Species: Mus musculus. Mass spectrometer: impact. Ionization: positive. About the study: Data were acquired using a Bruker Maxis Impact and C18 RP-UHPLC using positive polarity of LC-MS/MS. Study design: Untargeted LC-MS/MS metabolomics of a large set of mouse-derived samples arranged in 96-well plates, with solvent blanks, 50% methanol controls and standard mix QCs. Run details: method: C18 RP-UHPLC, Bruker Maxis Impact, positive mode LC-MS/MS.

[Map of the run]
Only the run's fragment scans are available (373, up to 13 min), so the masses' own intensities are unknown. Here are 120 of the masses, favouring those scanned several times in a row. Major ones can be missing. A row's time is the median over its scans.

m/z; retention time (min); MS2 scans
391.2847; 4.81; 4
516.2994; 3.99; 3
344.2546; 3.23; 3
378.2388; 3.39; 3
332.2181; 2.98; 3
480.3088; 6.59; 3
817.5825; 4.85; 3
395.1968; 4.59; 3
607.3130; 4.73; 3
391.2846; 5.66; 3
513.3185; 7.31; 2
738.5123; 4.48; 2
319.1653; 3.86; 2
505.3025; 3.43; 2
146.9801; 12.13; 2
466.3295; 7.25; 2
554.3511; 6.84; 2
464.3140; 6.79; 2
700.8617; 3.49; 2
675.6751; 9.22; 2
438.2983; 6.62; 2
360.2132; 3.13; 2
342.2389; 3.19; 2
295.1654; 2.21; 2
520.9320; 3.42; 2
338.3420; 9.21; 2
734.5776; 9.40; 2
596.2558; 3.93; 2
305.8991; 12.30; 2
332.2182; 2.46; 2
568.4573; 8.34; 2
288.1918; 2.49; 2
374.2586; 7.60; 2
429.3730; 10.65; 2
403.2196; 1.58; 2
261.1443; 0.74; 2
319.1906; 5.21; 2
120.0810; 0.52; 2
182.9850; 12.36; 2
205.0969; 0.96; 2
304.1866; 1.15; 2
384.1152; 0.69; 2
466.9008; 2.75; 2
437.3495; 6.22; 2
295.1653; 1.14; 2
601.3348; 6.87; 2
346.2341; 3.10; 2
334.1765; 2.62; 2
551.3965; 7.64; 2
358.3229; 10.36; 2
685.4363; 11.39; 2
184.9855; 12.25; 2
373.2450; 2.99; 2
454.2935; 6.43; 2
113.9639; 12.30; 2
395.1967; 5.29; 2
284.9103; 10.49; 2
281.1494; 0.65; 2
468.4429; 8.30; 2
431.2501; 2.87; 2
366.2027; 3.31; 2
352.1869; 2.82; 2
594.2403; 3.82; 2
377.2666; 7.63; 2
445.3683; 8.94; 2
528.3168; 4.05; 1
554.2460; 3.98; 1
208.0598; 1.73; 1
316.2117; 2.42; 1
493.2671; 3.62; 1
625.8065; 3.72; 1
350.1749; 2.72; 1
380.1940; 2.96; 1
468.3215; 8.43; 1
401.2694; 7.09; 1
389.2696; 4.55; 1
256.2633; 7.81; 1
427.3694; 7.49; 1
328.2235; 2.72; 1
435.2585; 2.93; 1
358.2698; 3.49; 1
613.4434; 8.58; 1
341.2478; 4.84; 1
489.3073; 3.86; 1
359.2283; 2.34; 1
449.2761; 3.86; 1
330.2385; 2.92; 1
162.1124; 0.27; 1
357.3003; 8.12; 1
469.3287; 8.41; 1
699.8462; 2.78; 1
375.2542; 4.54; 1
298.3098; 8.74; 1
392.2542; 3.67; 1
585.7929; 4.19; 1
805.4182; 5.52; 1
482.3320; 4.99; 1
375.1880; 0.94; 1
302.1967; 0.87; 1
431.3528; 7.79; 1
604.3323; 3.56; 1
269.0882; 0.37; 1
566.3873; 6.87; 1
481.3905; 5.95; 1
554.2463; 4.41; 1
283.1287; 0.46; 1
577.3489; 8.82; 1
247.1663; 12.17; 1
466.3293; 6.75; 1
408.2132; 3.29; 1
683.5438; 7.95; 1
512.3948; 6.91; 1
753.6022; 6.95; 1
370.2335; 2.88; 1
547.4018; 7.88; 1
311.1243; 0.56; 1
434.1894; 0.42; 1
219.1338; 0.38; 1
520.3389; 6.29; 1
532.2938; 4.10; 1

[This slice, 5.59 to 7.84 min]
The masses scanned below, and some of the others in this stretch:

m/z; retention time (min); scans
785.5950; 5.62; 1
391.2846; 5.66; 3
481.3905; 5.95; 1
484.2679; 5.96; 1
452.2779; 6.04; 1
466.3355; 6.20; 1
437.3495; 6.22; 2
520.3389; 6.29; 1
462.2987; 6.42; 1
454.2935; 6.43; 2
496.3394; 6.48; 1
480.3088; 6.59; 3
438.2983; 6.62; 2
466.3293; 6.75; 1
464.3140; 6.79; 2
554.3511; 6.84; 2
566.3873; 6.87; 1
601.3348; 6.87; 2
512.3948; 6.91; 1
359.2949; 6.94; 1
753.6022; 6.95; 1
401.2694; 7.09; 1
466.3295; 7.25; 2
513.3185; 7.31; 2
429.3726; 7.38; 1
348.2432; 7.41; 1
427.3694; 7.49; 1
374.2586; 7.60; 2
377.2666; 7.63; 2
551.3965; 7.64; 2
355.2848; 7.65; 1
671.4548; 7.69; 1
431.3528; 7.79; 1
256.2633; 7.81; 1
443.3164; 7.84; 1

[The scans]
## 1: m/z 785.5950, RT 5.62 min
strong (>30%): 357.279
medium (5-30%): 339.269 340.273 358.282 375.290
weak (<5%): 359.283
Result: Ion formula C48H81O8+; adduct and structure open. Confidence 1.00. Class: Steroids and steroid derivatives.
Annotated peaks:
339.269 = C24H35O+
357.279 = C24H37O2+
375.290 = C24H39O3+

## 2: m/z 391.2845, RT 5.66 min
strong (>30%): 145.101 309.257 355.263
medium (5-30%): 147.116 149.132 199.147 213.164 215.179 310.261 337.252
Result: C24H38O4, seen as [M+H]+. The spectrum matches 12-Ketolithocholic acid, CC(CCC(=O)O)C1CCC2C3CCC4CC(O)CCC4(C)C3CC(=O)C12C (MSI level 2). Compound class: Steroids and steroid derivatives.
Annotated peaks:
145.101 = C11H13+
147.116 = C11H15+
149.132 = C11H17+
213.164 = C16H21+
215.179 = C16H23+
309.257 = C23H33+
337.252 = C24H33O+ (3 H2O lost)
355.263 = C24H35O2+ (2 H2O lost)

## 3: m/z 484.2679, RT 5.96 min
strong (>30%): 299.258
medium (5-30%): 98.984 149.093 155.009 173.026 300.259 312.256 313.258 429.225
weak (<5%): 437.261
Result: Ion formula C21H43NO9P+; adduct and structure open. Confidence 1.00. Class: Glycerophospholipids.
Annotated peaks:
98.984 = H4O4P+
299.258 = C18H35O3+
429.225 = C18H38O9P+ (C3H5N lost)

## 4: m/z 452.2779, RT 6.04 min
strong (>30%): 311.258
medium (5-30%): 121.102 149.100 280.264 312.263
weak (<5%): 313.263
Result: Level 3: LPE 16:1 | C21H42NO7P | [M+H]+.
Annotated peaks:
121.102 = C9H13+
280.264 = C18H34NO+
311.258 = C19H35O3+

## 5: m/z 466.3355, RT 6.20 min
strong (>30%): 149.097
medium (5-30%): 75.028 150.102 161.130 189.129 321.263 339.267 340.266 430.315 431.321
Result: Ion C27H48NO3S+, likely [M+H]+ of C27H47NO3S; structure open. Confidence 0.93. Class: Steroids and steroid derivatives.
Chance of each structure for C27H47NO3S [M+H]+:
CSCCNC(=O)CCC(C)C1CCC2C3CCC4CC(O)CCC4(C)C3CC(O)C12C 47%
CSCCNC(=O)CCC(C)C1CCC2C3C(O)CC4CC(O)CCC4(C)C3CCC12C 10%
CSCCNC(=O)CCC(C)C1CCC2C3CC(O)C4CC(O)CCC4(C)C3CCC12C (in silico) 5%
not listed 38%
Annotated peaks:
149.097 = C10H13O+
339.267 = C24H35O+
340.266 = C20H38NOS+
430.315 = C27H44NOS+ (2 H2O lost)

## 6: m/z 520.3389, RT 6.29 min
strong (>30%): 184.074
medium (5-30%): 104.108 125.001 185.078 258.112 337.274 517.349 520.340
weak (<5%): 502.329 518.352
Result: Fragments are those of a lysophosphatidylcholine. Mass fits LPC 18:2, C26H50NO7P, as [M+H]+.
Annotated peaks:
104.108 = C5H14NO+
125.001 = C2H6O4P+
184.074 = C5H15NO4P+
258.112 = C15H16NO3+
337.274 = C21H37O3+
502.329 = C26H49NO6P+ (H2O lost)
520.340 = C26H51NO7P+ precursor

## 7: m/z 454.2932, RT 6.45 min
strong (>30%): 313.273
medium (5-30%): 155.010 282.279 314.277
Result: Level 3: LPE 16:0 | C21H44NO7P | [M+H]+.
Annotated peaks:
155.010 = C3H8O5P+
282.279 = C18H36NO+
313.273 = C19H37O3+

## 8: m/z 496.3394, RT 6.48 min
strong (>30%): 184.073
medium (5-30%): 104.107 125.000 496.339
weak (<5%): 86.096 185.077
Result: Fragments are those of a lysophosphatidylcholine. Mass fits LPC 16:0, C24H50NO7P, as [M+H]+.
Annotated peaks:
86.096 = C5H12N+
104.107 = C5H14NO+
125.000 = C2H6O4P+
184.073 = C5H15NO4P+
496.339 = C24H51NO7P+ precursor

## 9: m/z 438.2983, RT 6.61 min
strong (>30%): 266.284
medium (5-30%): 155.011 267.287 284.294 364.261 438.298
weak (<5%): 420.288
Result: [M+H]+ of LPE O-16:1, C21H44NO6P; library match, given at the level the spectrum supports. Double-bond position and branching are not determined. Belongs to ether lysophosphatidylethanolamine.
Annotated peaks:
155.011 = C3H8O5P+
266.284 = C18H36N+
284.294 = C18H38NO+
364.261 = C18H39NO4P+ (C3H6O2 lost)
420.288 = C21H43NO5P+ (H2O lost)
438.298 = C21H45NO6P+ precursor

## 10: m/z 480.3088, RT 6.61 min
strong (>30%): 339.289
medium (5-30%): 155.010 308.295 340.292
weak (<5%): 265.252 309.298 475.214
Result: [M+H]+ of LPE 18:1, C23H46NO7P (rule-based lipid annotation).
Annotated peaks:
155.010 = C3H8O5P+
265.252 = C18H33O+
308.295 = C20H38NO+
339.289 = C21H39O3+

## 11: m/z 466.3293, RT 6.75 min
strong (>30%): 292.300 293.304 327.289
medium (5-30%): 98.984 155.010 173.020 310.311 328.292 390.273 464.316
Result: Ion C23H49NO6P+, likely [M+H]+ of C23H48NO6P; structure open. Confidence 0.99. Class: Glycerophospholipids.
Annotated peaks:
98.984 = H4O4P+
155.010 = C3H8O5P+
173.020 = C3H10O6P+
292.300 = C20H38N+
310.311 = C20H40NO+
327.289 = C20H39O3+

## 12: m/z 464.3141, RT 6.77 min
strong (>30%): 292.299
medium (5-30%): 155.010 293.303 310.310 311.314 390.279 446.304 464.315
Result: Ion C23H47NO6P+, likely [M+H]+ of C23H46NO6P; structure open. Confidence 0.99. Class: Glycerophospholipids.
Chance of each structure for C23H46NO6P [M+H]+:
CCCCCC=CCC=CCCCCCCCCNCCOP(=O)(O)OCC(O)CO (in silico) 14%
not listed 86%
Annotated peaks:
155.010 = C3H8O5P+
292.299 = C20H38N+
310.310 = C20H40NO+
446.304 = C23H45NO5P+ (H2O lost)
464.315 = C23H47NO6P+ precursor

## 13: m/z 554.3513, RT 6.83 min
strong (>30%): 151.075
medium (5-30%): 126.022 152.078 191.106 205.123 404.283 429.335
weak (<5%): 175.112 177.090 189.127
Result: Ion C30H52NO6S+, likely [M+H]+ of C30H51NO6S; structure open. Confidence 0.99. Class: Prenol lipids.
Chance of each structure for C30H51NO6S [M+H]+:
Cc1c(O)cc2c(c1C)OC(C)(CCCC(C)CCCC(C)CCCC(C)C(=O)NCCS(=O)(=O)O)CC2 (in silico) 21%
not listed 79%
Annotated peaks:
126.022 = C2H8NO3S+
151.075 = C9H11O2+
175.112 = C12H15O+
177.090 = C11H13O2+
189.127 = C13H17O+
191.106 = C12H15O2+
205.123 = C13H17O2+
404.283 = C21H42NO4S+
429.335 = C28H45O3+

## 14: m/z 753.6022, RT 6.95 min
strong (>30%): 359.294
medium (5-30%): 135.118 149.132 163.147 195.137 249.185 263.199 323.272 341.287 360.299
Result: Ion formula C48H81O6+; adduct and structure open. Confidence 1.00. Class: Steroids and steroid derivatives.
Annotated peaks:
149.132 = C11H17+
163.147 = C12H19+
249.185 = C16H25O2+
323.272 = C24H35+
359.294 = C24H39O2+

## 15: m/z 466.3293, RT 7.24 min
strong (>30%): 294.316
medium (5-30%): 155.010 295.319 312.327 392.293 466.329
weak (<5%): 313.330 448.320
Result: Ion C23H49NO6P+, likely [M+H]+ of C23H48NO6P; structure open. Confidence 0.98. Class: Glycerophospholipids.
Chance of each structure for C23H48NO6P [M+H]+:
CCCCCCCCC=CCCCCCCCCNCCOP(=O)(O)OCC(O)CO (in silico) 9%
not listed 91%
Annotated peaks:
155.010 = C3H8O5P+
294.316 = C20H40N+
312.327 = C20H42NO+
392.293 = C20H43NO4P+ (C3H6O2 lost)
448.320 = C23H47NO5P+ (H2O lost)
466.329 = C23H49NO6P+ precursor

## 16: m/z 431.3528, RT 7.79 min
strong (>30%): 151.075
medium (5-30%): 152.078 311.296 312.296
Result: Ion formula C28H47O3+; adduct and structure open. Confidence 0.92.
Chance of each structure for C28H46O3 [M+H]+:
Cc1c(O)cc2c(c1C)OC(C)(CCCC(C)CCCC(C)CCCC(C)C)CC2=O 7%
CC(=CCC1=C(O)C(C)=C(C)C(=O)C1=O)CCCC(C)CCCC(C)CCCC(C)C 5%
Cc1c(O)cc2c(c1C)OC(C)(CCCC(C)CCCC(C)CCC1OC1(C)C)CC2 (in silico) 3%
Cc1c(O)cc2c(c1C)OC(C)(CCCC(C)CCCC(C)CCCC(C)C=O)CC2 (in silico) 3%
not listed 82%
Annotated peaks:
151.075 = C9H11O2+

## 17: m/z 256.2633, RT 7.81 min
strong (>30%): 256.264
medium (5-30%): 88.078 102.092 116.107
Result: Ion C16H34NO+, likely [M+H]+ of C16H33NO; structure open. Confidence 0.99. Class: Fatty Acyls.
Annotated peaks:
102.092 = C5H12NO+
116.107 = C6H14NO+
256.264 = C16H34NO+ precursor

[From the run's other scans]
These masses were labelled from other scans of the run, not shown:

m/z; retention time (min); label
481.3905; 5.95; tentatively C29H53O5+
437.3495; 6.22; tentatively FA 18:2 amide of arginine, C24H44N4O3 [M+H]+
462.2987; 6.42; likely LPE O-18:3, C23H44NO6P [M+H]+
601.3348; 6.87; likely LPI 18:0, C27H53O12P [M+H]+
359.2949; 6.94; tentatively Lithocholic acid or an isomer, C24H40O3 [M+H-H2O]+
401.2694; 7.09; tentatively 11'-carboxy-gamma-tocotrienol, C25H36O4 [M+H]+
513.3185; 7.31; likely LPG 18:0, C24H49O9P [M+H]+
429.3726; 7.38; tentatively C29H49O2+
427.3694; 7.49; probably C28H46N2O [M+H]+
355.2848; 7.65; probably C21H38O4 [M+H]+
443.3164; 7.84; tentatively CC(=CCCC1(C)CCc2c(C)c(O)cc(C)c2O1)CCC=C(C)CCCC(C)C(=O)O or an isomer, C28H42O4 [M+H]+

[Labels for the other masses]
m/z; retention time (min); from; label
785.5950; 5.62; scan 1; C48H81O8+
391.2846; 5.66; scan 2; putatively 12-Ketolithocholic acid, C24H38O4 [M+H]+
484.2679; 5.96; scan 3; C21H43NO9P+
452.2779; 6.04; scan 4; LPE 16:1, C21H42NO7P [M+H]+
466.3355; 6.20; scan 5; probably C27H47NO3S [M+H]+
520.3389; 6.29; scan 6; LPC 18:2, C26H50NO7P [M+H]+
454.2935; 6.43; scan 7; LPE 16:0, C21H44NO7P [M+H]+
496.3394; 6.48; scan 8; LPC 16:0, C24H50NO7P [M+H]+
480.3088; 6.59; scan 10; LPE 18:1, C23H46NO7P [M+H]+
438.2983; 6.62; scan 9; putatively LPE O-16:1, C21H44NO6P [M+H]+
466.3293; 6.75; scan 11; probably C23H48NO6P [M+H]+
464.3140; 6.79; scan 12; probably C23H46NO6P [M+H]+
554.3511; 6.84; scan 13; probably C30H51NO6S [M+H]+
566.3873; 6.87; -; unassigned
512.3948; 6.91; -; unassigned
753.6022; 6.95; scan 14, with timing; probably [2M+H]+ of the molecule that gives 359.2949 (tentatively Lithocholic acid or an isomer)
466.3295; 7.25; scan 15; probably C23H48NO6P [M+H]+
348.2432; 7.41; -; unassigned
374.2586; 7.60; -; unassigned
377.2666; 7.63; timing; probably [M+Na]+ of the molecule that gives 355.2848 (C21H38O4)
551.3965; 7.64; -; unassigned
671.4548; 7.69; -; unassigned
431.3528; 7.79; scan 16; C28H47O3+
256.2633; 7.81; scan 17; probably C16H33NO [M+H]+

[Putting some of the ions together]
- At 6.94 min, 2 masses probably come from one molecule, tentatively Lithocholic acid or an isomer (C24H40O3): 359.2949 [M+H-H2O]+ and 753.6022 [2M+H]+.
- At 7.65 min, 2 masses probably come from one molecule, C21H38O4: 355.2848 [M+H]+ and 377.2666 [M+Na]+.